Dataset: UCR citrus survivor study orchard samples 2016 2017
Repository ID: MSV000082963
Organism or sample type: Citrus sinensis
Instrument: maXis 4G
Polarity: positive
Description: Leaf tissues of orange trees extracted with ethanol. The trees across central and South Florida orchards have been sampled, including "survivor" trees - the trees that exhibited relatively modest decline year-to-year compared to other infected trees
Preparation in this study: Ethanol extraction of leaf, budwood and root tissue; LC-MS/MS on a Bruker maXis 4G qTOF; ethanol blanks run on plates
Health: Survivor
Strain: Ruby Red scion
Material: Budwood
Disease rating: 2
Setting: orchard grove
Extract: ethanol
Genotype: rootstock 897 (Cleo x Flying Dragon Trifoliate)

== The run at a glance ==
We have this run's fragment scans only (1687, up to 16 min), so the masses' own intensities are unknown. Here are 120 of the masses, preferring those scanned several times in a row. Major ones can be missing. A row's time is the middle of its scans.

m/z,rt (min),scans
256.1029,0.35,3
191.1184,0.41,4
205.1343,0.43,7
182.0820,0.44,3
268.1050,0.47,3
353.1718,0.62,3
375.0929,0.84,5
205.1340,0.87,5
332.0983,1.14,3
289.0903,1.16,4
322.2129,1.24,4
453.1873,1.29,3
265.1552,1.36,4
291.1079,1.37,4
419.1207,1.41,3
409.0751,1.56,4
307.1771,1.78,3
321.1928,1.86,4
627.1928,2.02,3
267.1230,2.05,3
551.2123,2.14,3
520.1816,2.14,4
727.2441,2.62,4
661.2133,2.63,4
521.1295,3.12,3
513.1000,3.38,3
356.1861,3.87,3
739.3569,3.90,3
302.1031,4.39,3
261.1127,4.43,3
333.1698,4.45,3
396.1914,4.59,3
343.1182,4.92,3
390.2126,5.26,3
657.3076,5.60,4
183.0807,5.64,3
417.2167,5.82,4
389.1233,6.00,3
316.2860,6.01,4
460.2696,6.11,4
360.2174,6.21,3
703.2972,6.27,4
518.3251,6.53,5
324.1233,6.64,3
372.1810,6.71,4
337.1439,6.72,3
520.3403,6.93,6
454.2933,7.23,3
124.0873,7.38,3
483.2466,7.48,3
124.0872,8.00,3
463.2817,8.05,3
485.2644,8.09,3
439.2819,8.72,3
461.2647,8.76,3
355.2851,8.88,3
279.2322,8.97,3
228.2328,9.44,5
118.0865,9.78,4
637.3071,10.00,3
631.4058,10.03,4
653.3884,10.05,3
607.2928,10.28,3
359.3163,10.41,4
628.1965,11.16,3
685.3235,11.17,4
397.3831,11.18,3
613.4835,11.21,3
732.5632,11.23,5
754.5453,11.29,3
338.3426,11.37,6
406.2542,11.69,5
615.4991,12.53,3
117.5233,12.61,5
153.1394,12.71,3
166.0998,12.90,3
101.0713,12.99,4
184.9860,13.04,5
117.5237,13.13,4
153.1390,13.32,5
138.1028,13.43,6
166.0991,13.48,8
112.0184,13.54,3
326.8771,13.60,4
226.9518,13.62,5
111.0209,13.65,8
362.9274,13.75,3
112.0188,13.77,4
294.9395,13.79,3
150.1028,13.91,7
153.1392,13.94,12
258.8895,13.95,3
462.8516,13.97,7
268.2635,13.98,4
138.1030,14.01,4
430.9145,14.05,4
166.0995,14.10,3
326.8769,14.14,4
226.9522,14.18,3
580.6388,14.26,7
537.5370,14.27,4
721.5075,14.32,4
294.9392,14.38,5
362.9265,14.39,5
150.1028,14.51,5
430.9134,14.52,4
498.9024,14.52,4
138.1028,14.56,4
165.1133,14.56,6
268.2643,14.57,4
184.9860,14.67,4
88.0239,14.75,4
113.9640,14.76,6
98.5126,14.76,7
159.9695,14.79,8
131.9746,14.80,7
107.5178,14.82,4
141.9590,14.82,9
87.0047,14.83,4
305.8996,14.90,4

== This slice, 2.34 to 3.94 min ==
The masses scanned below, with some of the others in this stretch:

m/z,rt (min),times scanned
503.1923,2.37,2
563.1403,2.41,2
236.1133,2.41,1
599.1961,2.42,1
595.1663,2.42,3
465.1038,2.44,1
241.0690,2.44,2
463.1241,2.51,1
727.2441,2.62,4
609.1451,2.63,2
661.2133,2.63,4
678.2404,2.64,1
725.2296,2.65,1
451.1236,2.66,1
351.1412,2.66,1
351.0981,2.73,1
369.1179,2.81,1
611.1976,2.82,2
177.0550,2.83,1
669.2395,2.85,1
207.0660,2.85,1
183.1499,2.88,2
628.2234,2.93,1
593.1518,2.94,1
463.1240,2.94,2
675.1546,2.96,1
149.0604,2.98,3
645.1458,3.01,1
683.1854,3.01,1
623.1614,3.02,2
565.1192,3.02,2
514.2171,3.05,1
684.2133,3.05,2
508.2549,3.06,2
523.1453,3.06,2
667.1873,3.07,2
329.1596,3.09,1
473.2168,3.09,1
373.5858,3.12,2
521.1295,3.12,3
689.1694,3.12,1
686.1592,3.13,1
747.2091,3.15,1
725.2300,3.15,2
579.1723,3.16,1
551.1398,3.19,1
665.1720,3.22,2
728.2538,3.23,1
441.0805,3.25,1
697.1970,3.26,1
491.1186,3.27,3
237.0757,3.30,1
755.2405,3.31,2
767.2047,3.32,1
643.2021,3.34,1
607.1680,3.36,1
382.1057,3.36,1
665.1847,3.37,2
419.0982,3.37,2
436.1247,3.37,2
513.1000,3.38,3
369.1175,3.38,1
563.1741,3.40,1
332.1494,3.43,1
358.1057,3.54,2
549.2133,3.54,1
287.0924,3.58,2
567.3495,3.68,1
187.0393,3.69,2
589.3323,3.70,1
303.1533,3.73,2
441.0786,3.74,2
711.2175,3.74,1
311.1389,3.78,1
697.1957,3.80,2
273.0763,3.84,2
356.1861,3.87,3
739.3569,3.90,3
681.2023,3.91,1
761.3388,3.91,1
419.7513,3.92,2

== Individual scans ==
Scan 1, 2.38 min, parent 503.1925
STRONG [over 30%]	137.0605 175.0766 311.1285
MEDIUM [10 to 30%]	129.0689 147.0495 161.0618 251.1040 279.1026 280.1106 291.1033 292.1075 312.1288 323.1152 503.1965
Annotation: Composition C26H31O10+; not identified further.
Assigned peaks: 137.0605 C8H9O2+; 279.1026 C18H15O3+; 280.1106 C18H16O3+•; 291.1033 C19H15O3+; 311.1285 C19H19O4+; 503.1965 C26H31O10+ precursor

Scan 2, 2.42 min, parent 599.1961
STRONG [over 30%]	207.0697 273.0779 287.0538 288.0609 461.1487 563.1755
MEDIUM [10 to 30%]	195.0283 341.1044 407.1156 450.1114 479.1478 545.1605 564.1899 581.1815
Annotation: Losses from the precursor: 2 H2O to 563.1755.

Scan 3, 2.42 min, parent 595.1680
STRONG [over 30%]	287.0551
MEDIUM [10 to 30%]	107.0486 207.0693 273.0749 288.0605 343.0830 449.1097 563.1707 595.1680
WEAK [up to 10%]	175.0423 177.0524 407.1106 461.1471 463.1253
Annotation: Composition C27H31O15+; not identified further. Class: Flavonoids.
Assigned peaks: 107.0486 C7H7O+; 273.0749 C15H13O5+; 287.0551 C15H11O6+; 343.0830 C18H15O7+; 449.1097 C21H21O11+; 461.1471 C23H25O10+; 463.1253 C22H23O11+; 595.1680 C27H31O15+ precursor

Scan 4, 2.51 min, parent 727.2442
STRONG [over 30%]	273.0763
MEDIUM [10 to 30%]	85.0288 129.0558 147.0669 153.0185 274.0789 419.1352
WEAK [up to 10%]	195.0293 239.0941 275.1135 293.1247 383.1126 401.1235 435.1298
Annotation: Level 3: related to the [M+H]+ ion of Theaflavanoside II, CC1OC(OC2C(Oc3cc(O)c4c(c3)OC(c3ccc(O)cc3)CC4=O)OC(COC3OCC(O)C(O)C3O)C(O)C2O)C(O)C(O)C1O, with +CH2 (+14.0157 Da). Likely C33H42O18, observed as [M+H]+. Probably one more CH2 (methylated form or homolog); the site is not known. The scaffold is a hypothesis.
Assigned peaks: 85.0288 C4H5O2+; 153.0185 C7H5O4+; 195.0293 C9H7O5+; 273.0763 C15H13O5+; 275.1135 C12H19O7+; 293.1247 C12H21O8+; 383.1126 C21H19O7+; 401.1235 C21H21O8+; 419.1352 C21H23O9+; 435.1298 C21H23O10+

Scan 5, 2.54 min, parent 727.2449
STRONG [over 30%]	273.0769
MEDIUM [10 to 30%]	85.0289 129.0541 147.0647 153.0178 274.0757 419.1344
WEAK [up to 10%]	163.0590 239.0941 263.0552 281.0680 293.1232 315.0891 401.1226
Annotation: Likely formula C33H42O18 ([M+H]+, ion C33H43O18+). Class: Flavonoids.
Ranked candidates for C33H42O18 [M+H]+: Naringin 6''-rhamnoside, CC1OC(OCC2OC(Oc3cc(O)c4c(c3)OC(c3ccc(O)cc3)CC4=O)C(OC3OC(C)C(O)C(O)C3O)C(O)C2O)C(O)C(O)C1O (0.16); CC1OC(OC2C(OC3C(Oc4cc(O)c5c(c4)OC(c4ccc(O)cc4)CC5=O)OC(CO)C(O)C3O)OC(C)C(O)C2O)C(O)C(O)C1O (in silico) (0.04); none of these (0.80)
Assigned peaks: 85.0289 C4H5O2+; 129.0541 C6H9O3+; 147.0647 C6H11O4+; 153.0178 C7H5O4+; 263.0552 C13H11O6+; 273.0769 C15H13O5+; 293.1232 C12H21O8+; 401.1226 C21H21O8+; 419.1344 C21H23O9+

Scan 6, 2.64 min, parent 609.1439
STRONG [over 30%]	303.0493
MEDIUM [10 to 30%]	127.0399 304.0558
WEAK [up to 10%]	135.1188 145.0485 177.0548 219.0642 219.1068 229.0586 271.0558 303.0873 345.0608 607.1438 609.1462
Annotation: Tentatively CC(O)(CC(=O)O)CC(=O)OCC1OC(Oc2c(-c3ccc(O)c(O)c3)oc3cc(O)cc(O)c3c2=O)C(O)C(O)C1O or a related isomer (C27H28O16, [M+H]+).
Ranked candidates for C27H28O16 [M+H]+: CC(O)(CC(=O)O)CC(=O)OCC1OC(Oc2c(-c3ccc(O)c(O)c3)oc3cc(O)cc(O)c3c2=O)C(O)C(O)C1O (0.35); none of these (0.65)
Assigned peaks: 127.0399 C6H7O3+; 177.0548 C10H9O3+; 303.0493 C15H11O7+; 345.0608 C17H13O8+

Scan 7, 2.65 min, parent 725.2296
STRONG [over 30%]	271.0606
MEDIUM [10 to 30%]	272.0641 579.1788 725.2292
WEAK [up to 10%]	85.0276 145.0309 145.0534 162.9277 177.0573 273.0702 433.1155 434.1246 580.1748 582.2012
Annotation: [M+H]+ of C33H40O18; probably Ligustroflavone, CC1OC(OCC2OC(Oc3cc(O)c4c(=O)cc(-c5ccc(O)cc5)oc4c3)C(OC3OC(C)C(O)C(O)C3O)C(O)C2O)C(O)C(O)C1O or a near isomer. A better scan would help confirm this.
Ranked candidates for C33H40O18 [M+H]+: Ligustroflavone, CC1OC(OCC2OC(Oc3cc(O)c4c(=O)cc(-c5ccc(O)cc5)oc4c3)C(OC3OC(C)C(O)C(O)C3O)C(O)C2O)C(O)C(O)C1O (0.47); CC1OC(OC2C(CO)OC(Oc3cc(O)c4c(=O)cc(-c5ccc(O)cc5)oc4c3)C(OC3OC(C)C(O)C(O)C3O)C2O)C(O)C(O)C1O (0.03); none of these (0.50)
Assigned peaks: 271.0606 C15H11O5+; 725.2292 C33H41O18+ precursor

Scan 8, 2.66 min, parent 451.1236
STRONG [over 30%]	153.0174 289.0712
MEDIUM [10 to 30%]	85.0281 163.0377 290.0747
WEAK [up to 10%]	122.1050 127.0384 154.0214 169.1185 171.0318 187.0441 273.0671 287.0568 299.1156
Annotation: Likely formula C21H22O11 ([M+H]+, ion C21H23O11+). Class: Flavonoids.
Ranked candidates for C21H22O11 [M+H]+: Eriodictyol-7-O-glucoside, O=C1CC(c2ccc(O)c(O)c2)Oc2cc(OC3OC(CO)C(O)C(O)C3O)cc(O)c21 (0.10); 5,7,3',5'-tetrahydroxyflavanone-7-O-glucopyranoside, O=C1CC(c2cc(O)cc(O)c2)Oc2cc(OC3OC(CO)C(O)C(O)C3O)cc(O)c21 (0.07); none of these (0.83)
Assigned peaks: 85.0281 C4H5O2+; 127.0384 C6H7O3+; 187.0441 C4H11O8+; 287.0568 C15H11O6+; 289.0712 C15H13O6+

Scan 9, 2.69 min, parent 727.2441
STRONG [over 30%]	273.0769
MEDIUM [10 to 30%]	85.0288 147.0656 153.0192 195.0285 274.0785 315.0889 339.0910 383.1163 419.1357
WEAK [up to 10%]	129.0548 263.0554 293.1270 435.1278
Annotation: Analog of Theaflavanoside II (CC1OC(OC2C(Oc3cc(O)c4c(c3)OC(c3ccc(O)cc3)CC4=O)OC(COC3OCC(O)C(O)C3O)C(O)C2O)C(O)C(O)C1O); mass difference +14.0157, +CH2. Likely C33H42O18, observed as [M+H]+. The formula is firmer than the structure.
Assigned peaks: 85.0288 C4H5O2+; 129.0548 C6H9O3+; 147.0656 C6H11O4+; 153.0192 C7H5O4+; 195.0285 C9H7O5+; 273.0769 C15H13O5+; 419.1357 C21H23O9+; 435.1278 C21H23O10+

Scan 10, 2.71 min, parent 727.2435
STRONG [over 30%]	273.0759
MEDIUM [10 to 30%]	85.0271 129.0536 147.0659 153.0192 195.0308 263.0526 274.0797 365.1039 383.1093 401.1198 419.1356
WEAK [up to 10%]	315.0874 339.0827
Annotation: Likely formula C33H42O18 ([M+H]+, ion C33H43O18+). A better scan would help confirm this.
Ranked candidates for C33H42O18 [M+H]+: Naringin 6''-rhamnoside, CC1OC(OCC2OC(Oc3cc(O)c4c(c3)OC(c3ccc(O)cc3)CC4=O)C(OC3OC(C)C(O)C(O)C3O)C(O)C2O)C(O)C(O)C1O (0.14); CC1OC(OC2C(OC3C(Oc4cc(O)c5c(c4)OC(c4ccc(O)cc4)CC5=O)OC(CO)C(O)C3O)OC(C)C(O)C2O)C(O)C(O)C1O (in silico) (0.03); none of these (0.83)
Assigned peaks: 147.0659 C6H11O4+; 153.0192 C7H5O4+; 273.0759 C15H13O5+; 315.0874 C17H15O6+; 365.1039 C21H17O6+; 419.1356 C21H23O9+

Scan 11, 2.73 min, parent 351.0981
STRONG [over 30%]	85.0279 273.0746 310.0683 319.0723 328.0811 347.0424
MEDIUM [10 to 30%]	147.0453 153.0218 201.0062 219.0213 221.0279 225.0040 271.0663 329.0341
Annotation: Losses from the precursor: CH4O to 319.0723. By mass alone: 85.0279 C4H5O2+.

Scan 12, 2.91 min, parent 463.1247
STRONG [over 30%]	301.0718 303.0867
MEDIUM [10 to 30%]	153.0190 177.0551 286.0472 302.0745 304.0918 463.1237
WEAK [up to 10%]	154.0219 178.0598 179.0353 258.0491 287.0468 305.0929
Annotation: Composition C22H23O11+; not identified further.
Assigned peaks: 153.0190 C7H5O4+; 177.0551 C10H9O3+; 286.0472 C15H10O6+•; 301.0718 C16H13O6+; 303.0867 C16H15O6+; 463.1237 C22H23O11+ precursor

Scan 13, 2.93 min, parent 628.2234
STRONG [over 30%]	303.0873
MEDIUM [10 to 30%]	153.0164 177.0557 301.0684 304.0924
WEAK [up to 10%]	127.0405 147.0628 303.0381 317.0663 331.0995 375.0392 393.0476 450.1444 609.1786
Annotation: Likely formula C28H34O15 ([M+NH4]+, ion C28H38NO15+).
Assigned peaks: 177.0557 C10H9O3+; 303.0873 C16H15O6+; 317.0663 C16H13O7+; 393.0476 C17H13O11+

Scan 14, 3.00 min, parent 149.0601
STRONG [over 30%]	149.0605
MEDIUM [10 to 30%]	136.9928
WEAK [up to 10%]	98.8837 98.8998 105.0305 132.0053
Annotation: Tentative composition C9H9O2+.

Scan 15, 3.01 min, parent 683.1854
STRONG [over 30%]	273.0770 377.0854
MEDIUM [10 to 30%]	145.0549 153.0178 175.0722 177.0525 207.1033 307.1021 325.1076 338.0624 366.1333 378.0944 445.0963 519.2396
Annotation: Likely formula C30H34O18 ([M+H]+, ion C30H35O18+). A better scan would help confirm this.
Assigned peaks: 153.0178 C7H5O4+; 273.0770 C15H13O5+; 307.1021 C12H19O9+; 325.1076 C19H17O5+; 338.0624 C15H14O9+•; 377.0854 C18H17O9+; 378.0944 C18H18O9+•; 445.0963 C18H21O13+

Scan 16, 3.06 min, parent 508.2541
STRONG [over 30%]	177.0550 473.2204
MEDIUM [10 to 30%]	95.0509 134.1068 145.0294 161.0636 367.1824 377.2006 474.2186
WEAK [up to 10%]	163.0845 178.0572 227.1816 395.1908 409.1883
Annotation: Likely formula C26H34O9 ([M+NH4]+, ion C26H38NO9+). A better scan would help confirm this.
Assigned peaks: 145.0294 C9H5O2+; 177.0550 C10H9O3+; 377.2006 C24H27NO3+•

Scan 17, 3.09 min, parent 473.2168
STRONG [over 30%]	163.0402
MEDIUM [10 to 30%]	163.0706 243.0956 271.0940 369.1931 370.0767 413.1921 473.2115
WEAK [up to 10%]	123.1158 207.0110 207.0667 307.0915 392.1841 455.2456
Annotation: Tentative composition C26H33O8+. A better scan would help confirm this.

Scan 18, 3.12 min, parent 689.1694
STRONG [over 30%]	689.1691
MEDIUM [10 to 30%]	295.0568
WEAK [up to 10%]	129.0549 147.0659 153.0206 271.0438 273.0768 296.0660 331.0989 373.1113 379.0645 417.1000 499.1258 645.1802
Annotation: Likely formula C30H34O17 ([M+Na]+, ion C30H34NaO17+).
Ranked candidates for C30H34O17 [M+Na]+: 6''-O-Malonylnaringin, CC1OC(OC2C(Oc3cc(O)c4c(c3)OC(c3ccc(O)cc3)CC4=O)OC(COC(=O)CC(=O)O)C(O)C2O)C(O)C(O)C1O (0.44); none of these (0.56)
Assigned peaks: 129.0549 C6H9O3+; 147.0659 C6H11O4+; 271.0438 C9H12NaO8+; 273.0768 C15H13O5+; 295.0568 C15H12NaO5+; 296.0660 C15H13NaO5+•; 331.0989 C12H20NaO9+; 373.1113 C14H22NaO10+; 379.0645 C15H16NaO10+; 417.1000 C15H22NaO12+; 645.1802 C29H34NaO15+ (CO2 lost); 689.1691 C30H34NaO17+ precursor

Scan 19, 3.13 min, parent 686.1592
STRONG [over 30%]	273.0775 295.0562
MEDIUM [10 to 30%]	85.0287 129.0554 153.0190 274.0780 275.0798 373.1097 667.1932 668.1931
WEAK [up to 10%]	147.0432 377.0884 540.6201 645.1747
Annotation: By mass alone: 129.0554 C6H9O3+, 85.0287 C4H5O2+.

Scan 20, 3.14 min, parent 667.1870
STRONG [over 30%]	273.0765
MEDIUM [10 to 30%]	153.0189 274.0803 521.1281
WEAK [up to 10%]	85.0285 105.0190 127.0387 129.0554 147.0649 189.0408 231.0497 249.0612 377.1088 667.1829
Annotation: Appears at about the same time as scan 18, and together they fit one molecule, C30H34O17, as [M+Na]+ there and [M+H]+ here. So this ion is probably C30H35O17+.
Assigned peaks: 85.0285 C4H5O2+; 105.0190 C3H5O4+; 127.0387 C6H7O3+; 129.0554 C6H9O3+; 147.0649 C6H11O4+; 153.0189 C7H5O4+; 231.0497 C9H11O7+; 249.0612 C9H13O8+; 273.0765 C15H13O5+; 377.1088 C15H21O11+; 521.1281 C24H25O13+; 667.1829 C30H35O17+ precursor

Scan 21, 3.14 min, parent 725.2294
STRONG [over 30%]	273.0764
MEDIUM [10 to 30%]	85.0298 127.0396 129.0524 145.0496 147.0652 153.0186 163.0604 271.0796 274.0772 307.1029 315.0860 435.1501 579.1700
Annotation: Level 3: C33H40O18 | [M+H]+ | Melitidin or isomer | CC1OC(OC2C(Oc3cc(O)c4c(c3)OC(c3ccc(O)cc3)CC4=O)OC(COC(=O)CC(C)(O)CC(=O)O)C(O)C2O)C(O)C(O)C1O.
Assigned peaks: 127.0396 C6H7O3+; 145.0496 C6H9O4+; 147.0652 C6H11O4+; 163.0604 C6H11O5+; 273.0764 C15H13O5+; 307.1029 C12H19O9+; 315.0860 C17H15O6+; 435.1501 C18H27O12+

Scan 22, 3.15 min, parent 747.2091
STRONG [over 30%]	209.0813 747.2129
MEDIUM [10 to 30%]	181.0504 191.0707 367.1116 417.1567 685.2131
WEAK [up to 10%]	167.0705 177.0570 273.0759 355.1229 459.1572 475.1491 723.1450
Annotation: Comes out with scan 21, and together they fit one molecule, C33H40O18, as [M+H]+ there and [M+Na]+ here. Tentatively Melitidin, CC1OC(OC2C(Oc3cc(O)c4c(c3)OC(c3ccc(O)cc3)CC4=O)OC(COC(=O)CC(C)(O)CC(=O)O)C(O)C2O)C(O)C(O)C1O or a related isomer (C33H40O18, [M+Na]+). Another ion of the same compound would help confirm this.
Assigned peaks: 167.0705 C9H11O3+; 181.0504 C9H9O4+; 191.0707 C11H11O3+; 209.0813 C11H13O4+; 273.0759 C15H13O5+; 417.1567 C22H25O8+; 685.2131 C32H38NaO15+ (CH2O3 lost); 747.2129 C33H40NaO18+ precursor

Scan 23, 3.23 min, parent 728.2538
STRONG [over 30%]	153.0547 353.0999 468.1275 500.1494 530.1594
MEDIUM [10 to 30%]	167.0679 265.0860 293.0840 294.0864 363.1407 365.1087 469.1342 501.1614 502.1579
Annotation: Tentative formulas, best first: C34H43NNaO15+, score 0.13. By mass alone: 153.0547 C8H9O3+.

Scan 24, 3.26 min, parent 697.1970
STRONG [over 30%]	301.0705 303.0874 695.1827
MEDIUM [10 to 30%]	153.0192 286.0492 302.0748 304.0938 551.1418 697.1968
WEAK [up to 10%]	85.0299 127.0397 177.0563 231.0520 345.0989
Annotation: Likely formula C31H36O18 ([M+H]+, ion C31H37O18+). Class: Flavonoids.
Ranked candidates for C31H36O18 [M+H]+: COc1ccc(C2CC(=O)c3c(O)cc(OC4OC(COC(=O)CC(=O)O)C(O)C(O)C4OC4OC(C)C(O)C(O)C4O)cc3O2)cc1O (in silico) (0.15); COc1cc(C2CC(=O)c3c(O)cc(OC4OC(COC(=O)CC(=O)O)C(O)C(O)C4OC4OC(C)C(O)C(O)C4O)cc3O2)ccc1O (in silico) (0.04); none of these (0.81)
Assigned peaks: 127.0397 C6H7O3+; 153.0192 C7H5O4+; 301.0705 C16H13O6+; 303.0874 C16H15O6+; 304.0938 C16H16O6+•; 345.0989 C18H17O7+; 551.1418 C25H27O14+; 697.1968 C31H37O18+ precursor

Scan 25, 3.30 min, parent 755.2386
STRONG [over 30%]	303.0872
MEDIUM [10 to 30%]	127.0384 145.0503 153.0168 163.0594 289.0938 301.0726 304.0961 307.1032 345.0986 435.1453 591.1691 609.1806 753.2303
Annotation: Level 3: C34H42O19 | [M+H]+ | COc1cc(C2CC(=O)c3c(O)cc(OC4OC(COC(=O)CC(C)(O)CC(=O)O)C(O)C(O)C4OC4OC(C)C(O)C(O)C4O)cc3O2)ccc1O or isomer.
Assigned peaks: 127.0384 C6H7O3+; 145.0503 C6H9O4+; 163.0594 C6H11O5+; 303.0872 C16H15O6+; 307.1032 C12H19O9+; 345.0986 C18H17O7+; 435.1453 C25H23O7+; 591.1691 C28H31O14+; 609.1806 C28H33O15+

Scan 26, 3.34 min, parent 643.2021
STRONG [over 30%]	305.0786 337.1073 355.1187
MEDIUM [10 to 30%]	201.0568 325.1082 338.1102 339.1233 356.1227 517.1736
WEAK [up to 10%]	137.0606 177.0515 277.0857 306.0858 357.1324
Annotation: Composition C32H35O14+; not identified further. Class: 2-arylbenzofuran flavonoids.
Assigned peaks: 137.0606 C8H9O2+; 277.0857 C18H13O3+; 325.1082 C19H17O5+; 337.1073 C20H17O5+; 339.1233 C20H19O5+; 355.1187 C20H19O6+; 357.1324 C20H21O6+

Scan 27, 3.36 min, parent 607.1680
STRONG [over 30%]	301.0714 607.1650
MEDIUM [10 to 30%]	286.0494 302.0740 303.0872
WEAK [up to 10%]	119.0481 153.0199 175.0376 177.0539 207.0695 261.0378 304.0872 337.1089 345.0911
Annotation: Tentative composition C28H31O15+. A better scan would help confirm this.
Assigned peaks: 177.0539 C10H9O3+; 301.0714 C16H13O6+; 303.0872 C16H15O6+; 337.1089 C20H17O5+; 607.1650 C28H31O15+ precursor

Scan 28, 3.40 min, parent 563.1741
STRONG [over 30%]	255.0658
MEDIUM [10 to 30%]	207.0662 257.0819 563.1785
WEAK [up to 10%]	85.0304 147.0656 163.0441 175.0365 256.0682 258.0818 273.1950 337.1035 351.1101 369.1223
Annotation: Likely formula C25H32O13 ([M+Na]+, ion C25H32NaO13+).
Assigned peaks: 147.0656 C6H11O4+; 175.0365 C8H8NaO3+; 207.0662 C11H11O4+; 255.0658 C15H11O4+; 257.0819 C15H13O4+; 337.1035 C18H18NaO5+; 563.1785 C25H32NaO13+ precursor

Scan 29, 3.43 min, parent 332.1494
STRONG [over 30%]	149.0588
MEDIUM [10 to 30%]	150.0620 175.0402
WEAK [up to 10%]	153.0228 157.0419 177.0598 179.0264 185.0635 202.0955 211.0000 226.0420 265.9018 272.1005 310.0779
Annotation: Tentative composition C18H22NO5+.

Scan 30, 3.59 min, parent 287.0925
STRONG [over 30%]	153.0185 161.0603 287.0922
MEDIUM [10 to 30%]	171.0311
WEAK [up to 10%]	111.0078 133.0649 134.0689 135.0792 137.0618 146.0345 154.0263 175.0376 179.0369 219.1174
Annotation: isosakuranetin, C16H14O5, [M+H]+, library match (level 2). SMILES COc1ccc(C2CC(=O)c3c(O)cc(O)cc3O2)cc1 A positional isomer or stereoisomer could give the same spectrum. (Flavonoids).
Assigned peaks: 133.0649 C9H9O+; 153.0185 C7H5O4+; 161.0603 C10H9O2+; 287.0922 C16H15O5+ precursor

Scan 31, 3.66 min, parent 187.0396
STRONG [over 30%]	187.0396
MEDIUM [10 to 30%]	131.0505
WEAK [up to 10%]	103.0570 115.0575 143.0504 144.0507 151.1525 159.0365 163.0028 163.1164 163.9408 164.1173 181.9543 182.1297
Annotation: Composition C11H7O3+; not identified further. A better scan would help confirm this.

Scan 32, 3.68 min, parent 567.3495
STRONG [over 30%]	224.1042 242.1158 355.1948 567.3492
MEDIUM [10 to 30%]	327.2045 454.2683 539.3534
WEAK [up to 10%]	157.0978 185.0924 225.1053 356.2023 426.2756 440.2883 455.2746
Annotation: Likely formula C27H46N6O7 ([M+H]+, ion C27H47N6O7+). Class: Carboxylic acids and derivatives.
Ranked candidates for C27H46N6O7 [M+H]+: Cyclo(glycylleucylvalylleucylprolylseryl), CC(C)CC1N=C(O)C(C(C)C)N=C(O)C(CC(C)C)N=C(O)CN=C(O)C(CO)N=C(O)C2CCCN2C1=O (0.09); CCC(C)C1NC(=O)CNC(=O)C(CO)NC(=O)C2CCCN2C(=O)C(C(C)CC)NC(=O)C(C(C)C)NC1=O (in silico) (0.06); none of these (0.85)
Assigned peaks: 157.0978 C7H13N2O2+; 185.0924 C8H13N2O3+; 224.1042 C10H14N3O3+; 355.1948 C11H27N6O7+; 426.2756 C25H36N3O3+; 440.2883 C21H38N5O5+; 539.3534 C26H47N6O6+ (CO lost); 567.3492 C27H47N6O7+ precursor

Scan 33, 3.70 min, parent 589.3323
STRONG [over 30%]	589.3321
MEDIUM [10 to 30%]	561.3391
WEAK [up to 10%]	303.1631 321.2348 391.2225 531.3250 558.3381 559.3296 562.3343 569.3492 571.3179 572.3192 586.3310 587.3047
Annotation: Elutes with scan 32, and the two masses fit one molecule, C27H46N6O7, as [M+H]+ there and [M+Na]+ here. So this ion is probably C27H46N6NaO7+.

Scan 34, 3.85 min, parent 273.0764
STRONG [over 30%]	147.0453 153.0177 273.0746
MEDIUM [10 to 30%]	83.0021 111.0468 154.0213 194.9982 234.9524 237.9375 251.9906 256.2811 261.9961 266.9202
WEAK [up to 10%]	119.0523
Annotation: Tentatively naringenin, O=C1CC(c2ccc(O)cc2)Oc2cc(O)cc(O)c21 or a related isomer (C15H12O5, [M+H]+).

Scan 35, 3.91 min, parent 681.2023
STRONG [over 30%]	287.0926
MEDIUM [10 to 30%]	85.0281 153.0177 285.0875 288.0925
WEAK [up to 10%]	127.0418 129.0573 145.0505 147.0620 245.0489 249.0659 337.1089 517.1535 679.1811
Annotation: Tentative composition C31H37O17+.
Assigned peaks: 85.0281 C4H5O2+; 145.0505 C6H9O4+; 153.0177 C7H5O4+; 287.0926 C16H15O5+; 288.0925 C23H12+•; 337.1089 C20H17O5+; 517.1535 C22H29O14+

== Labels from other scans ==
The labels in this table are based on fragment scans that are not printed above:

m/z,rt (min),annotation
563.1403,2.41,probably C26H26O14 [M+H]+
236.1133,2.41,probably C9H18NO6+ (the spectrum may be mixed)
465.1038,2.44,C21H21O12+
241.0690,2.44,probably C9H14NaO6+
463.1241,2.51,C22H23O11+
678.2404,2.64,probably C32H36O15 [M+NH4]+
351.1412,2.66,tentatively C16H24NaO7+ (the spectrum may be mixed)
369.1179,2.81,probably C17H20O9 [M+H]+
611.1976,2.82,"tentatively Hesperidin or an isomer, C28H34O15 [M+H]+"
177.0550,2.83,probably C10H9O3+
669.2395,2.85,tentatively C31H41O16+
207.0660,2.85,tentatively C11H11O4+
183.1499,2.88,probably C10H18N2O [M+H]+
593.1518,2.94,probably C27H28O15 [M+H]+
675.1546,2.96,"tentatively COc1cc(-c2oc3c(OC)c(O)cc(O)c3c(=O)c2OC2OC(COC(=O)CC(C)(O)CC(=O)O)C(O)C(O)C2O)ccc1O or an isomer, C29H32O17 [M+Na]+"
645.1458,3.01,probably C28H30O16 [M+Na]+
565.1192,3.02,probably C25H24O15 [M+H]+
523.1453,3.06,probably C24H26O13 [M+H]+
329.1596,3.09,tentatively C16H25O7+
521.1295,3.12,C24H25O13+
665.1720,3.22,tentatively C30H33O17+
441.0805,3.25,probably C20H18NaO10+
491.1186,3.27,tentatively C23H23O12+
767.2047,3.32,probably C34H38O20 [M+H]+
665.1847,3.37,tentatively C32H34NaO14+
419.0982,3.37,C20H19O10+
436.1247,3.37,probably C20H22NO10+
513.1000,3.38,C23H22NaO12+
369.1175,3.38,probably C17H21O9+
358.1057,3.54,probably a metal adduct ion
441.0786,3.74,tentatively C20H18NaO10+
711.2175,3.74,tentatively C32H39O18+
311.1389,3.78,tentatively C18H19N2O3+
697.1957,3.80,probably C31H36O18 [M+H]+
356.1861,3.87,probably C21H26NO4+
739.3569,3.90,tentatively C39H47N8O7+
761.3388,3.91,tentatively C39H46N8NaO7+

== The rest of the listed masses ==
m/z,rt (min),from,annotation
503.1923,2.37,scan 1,C26H31O10+
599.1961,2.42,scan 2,unassigned
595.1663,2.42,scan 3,C27H31O15+
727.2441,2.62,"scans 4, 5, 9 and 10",probably C33H42O18 [M+H]+
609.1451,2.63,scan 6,"tentatively CC(O)(CC(=O)O)CC(=O)OCC1OC(Oc2c(-c3ccc(O)c(O)c3)oc3cc(O)cc(O)c3c2=O)C(O)C(O)C1O or an isomer, C27H28O16 [M+H]+"
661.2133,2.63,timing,probably [M+H]+ of the molecule that gives 678.2404 (C32H36O15)
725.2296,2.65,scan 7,"likely Ligustroflavone or an isomer, C33H40O18 [M+H]+"
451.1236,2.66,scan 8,probably C21H22O11 [M+H]+
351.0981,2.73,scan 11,unassigned
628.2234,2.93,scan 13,probably C28H34O15 [M+NH4]+
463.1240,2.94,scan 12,C22H23O11+
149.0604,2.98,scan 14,tentatively C9H9O2+
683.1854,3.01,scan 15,probably C30H34O18 [M+H]+
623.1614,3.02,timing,probably [M+H]+ of the molecule that gives 645.1458 (C28H30O16)
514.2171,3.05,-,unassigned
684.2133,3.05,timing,probably [M+NH4]+ of the molecule that gives 689.1694 (C30H34O17)
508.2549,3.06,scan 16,probably C26H34O9 [M+NH4]+
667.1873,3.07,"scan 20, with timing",probably [M+H]+ of the molecule that gives 689.1694 (C30H34O17)
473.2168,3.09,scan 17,tentatively C26H33O8+
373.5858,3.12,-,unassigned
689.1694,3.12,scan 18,probably C30H34O17 [M+Na]+
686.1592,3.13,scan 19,unassigned
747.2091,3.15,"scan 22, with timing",probably [M+Na]+ of the molecule that gives 725.2300 (tentatively Melitidin or an isomer)
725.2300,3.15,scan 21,"tentatively Melitidin or an isomer, C33H40O18 [M+H]+"
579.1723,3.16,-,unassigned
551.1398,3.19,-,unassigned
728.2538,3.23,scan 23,unassigned
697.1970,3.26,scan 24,probably C31H36O18 [M+H]+
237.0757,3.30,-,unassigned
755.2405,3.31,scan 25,"tentatively COc1cc(C2CC(=O)c3c(O)cc(OC4OC(COC(=O)CC(C)(O)CC(=O)O)C(O)C(O)C4OC4OC(C)C(O)C(O)C4O)cc3O2)ccc1O or an isomer, C34H42O19 [M+H]+"
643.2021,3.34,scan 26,C32H35O14+
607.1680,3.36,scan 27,tentatively C28H31O15+
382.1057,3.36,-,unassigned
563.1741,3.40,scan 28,probably C25H32O13 [M+Na]+
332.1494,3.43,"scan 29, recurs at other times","tentatively C18H22NO5+ (perhaps background, or a peak's tail)"
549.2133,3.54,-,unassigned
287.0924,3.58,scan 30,"putatively isosakuranetin, C16H14O5 [M+H]+"
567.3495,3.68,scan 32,probably C27H46N6O7 [M+H]+
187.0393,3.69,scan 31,probably C11H7O3+
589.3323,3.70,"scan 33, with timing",probably [M+Na]+ of the molecule that gives 567.3495 (C27H46N6O7)
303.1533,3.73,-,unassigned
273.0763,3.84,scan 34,"tentatively naringenin or an isomer, C15H12O5 [M+H]+"
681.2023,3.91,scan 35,tentatively C31H37O17+
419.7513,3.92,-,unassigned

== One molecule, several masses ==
- At 2.64 min, 2 masses probably come from one molecule, C32H36O15: 678.2404 [M+NH4]+ and 661.2133 [M+H]+.
- At 3.01 min, 2 masses probably come from one molecule, C28H30O16: 645.1458 [M+Na]+ and 623.1614 [M+H]+.
- At 3.12 min, 3 masses probably come from one molecule, C30H34O17: 689.1694 [M+Na]+, 667.1873 [M+H]+ and 684.2133 [M+NH4]+.
- At 3.15 min, 2 masses probably come from one molecule, tentatively Melitidin or an isomer (C33H40O18): 725.2300 [M+H]+ and 747.2091 [M+Na]+.
- At 3.68 min, 2 masses probably come from one molecule, C27H46N6O7: 567.3495 [M+H]+ and 589.3323 [M+Na]+.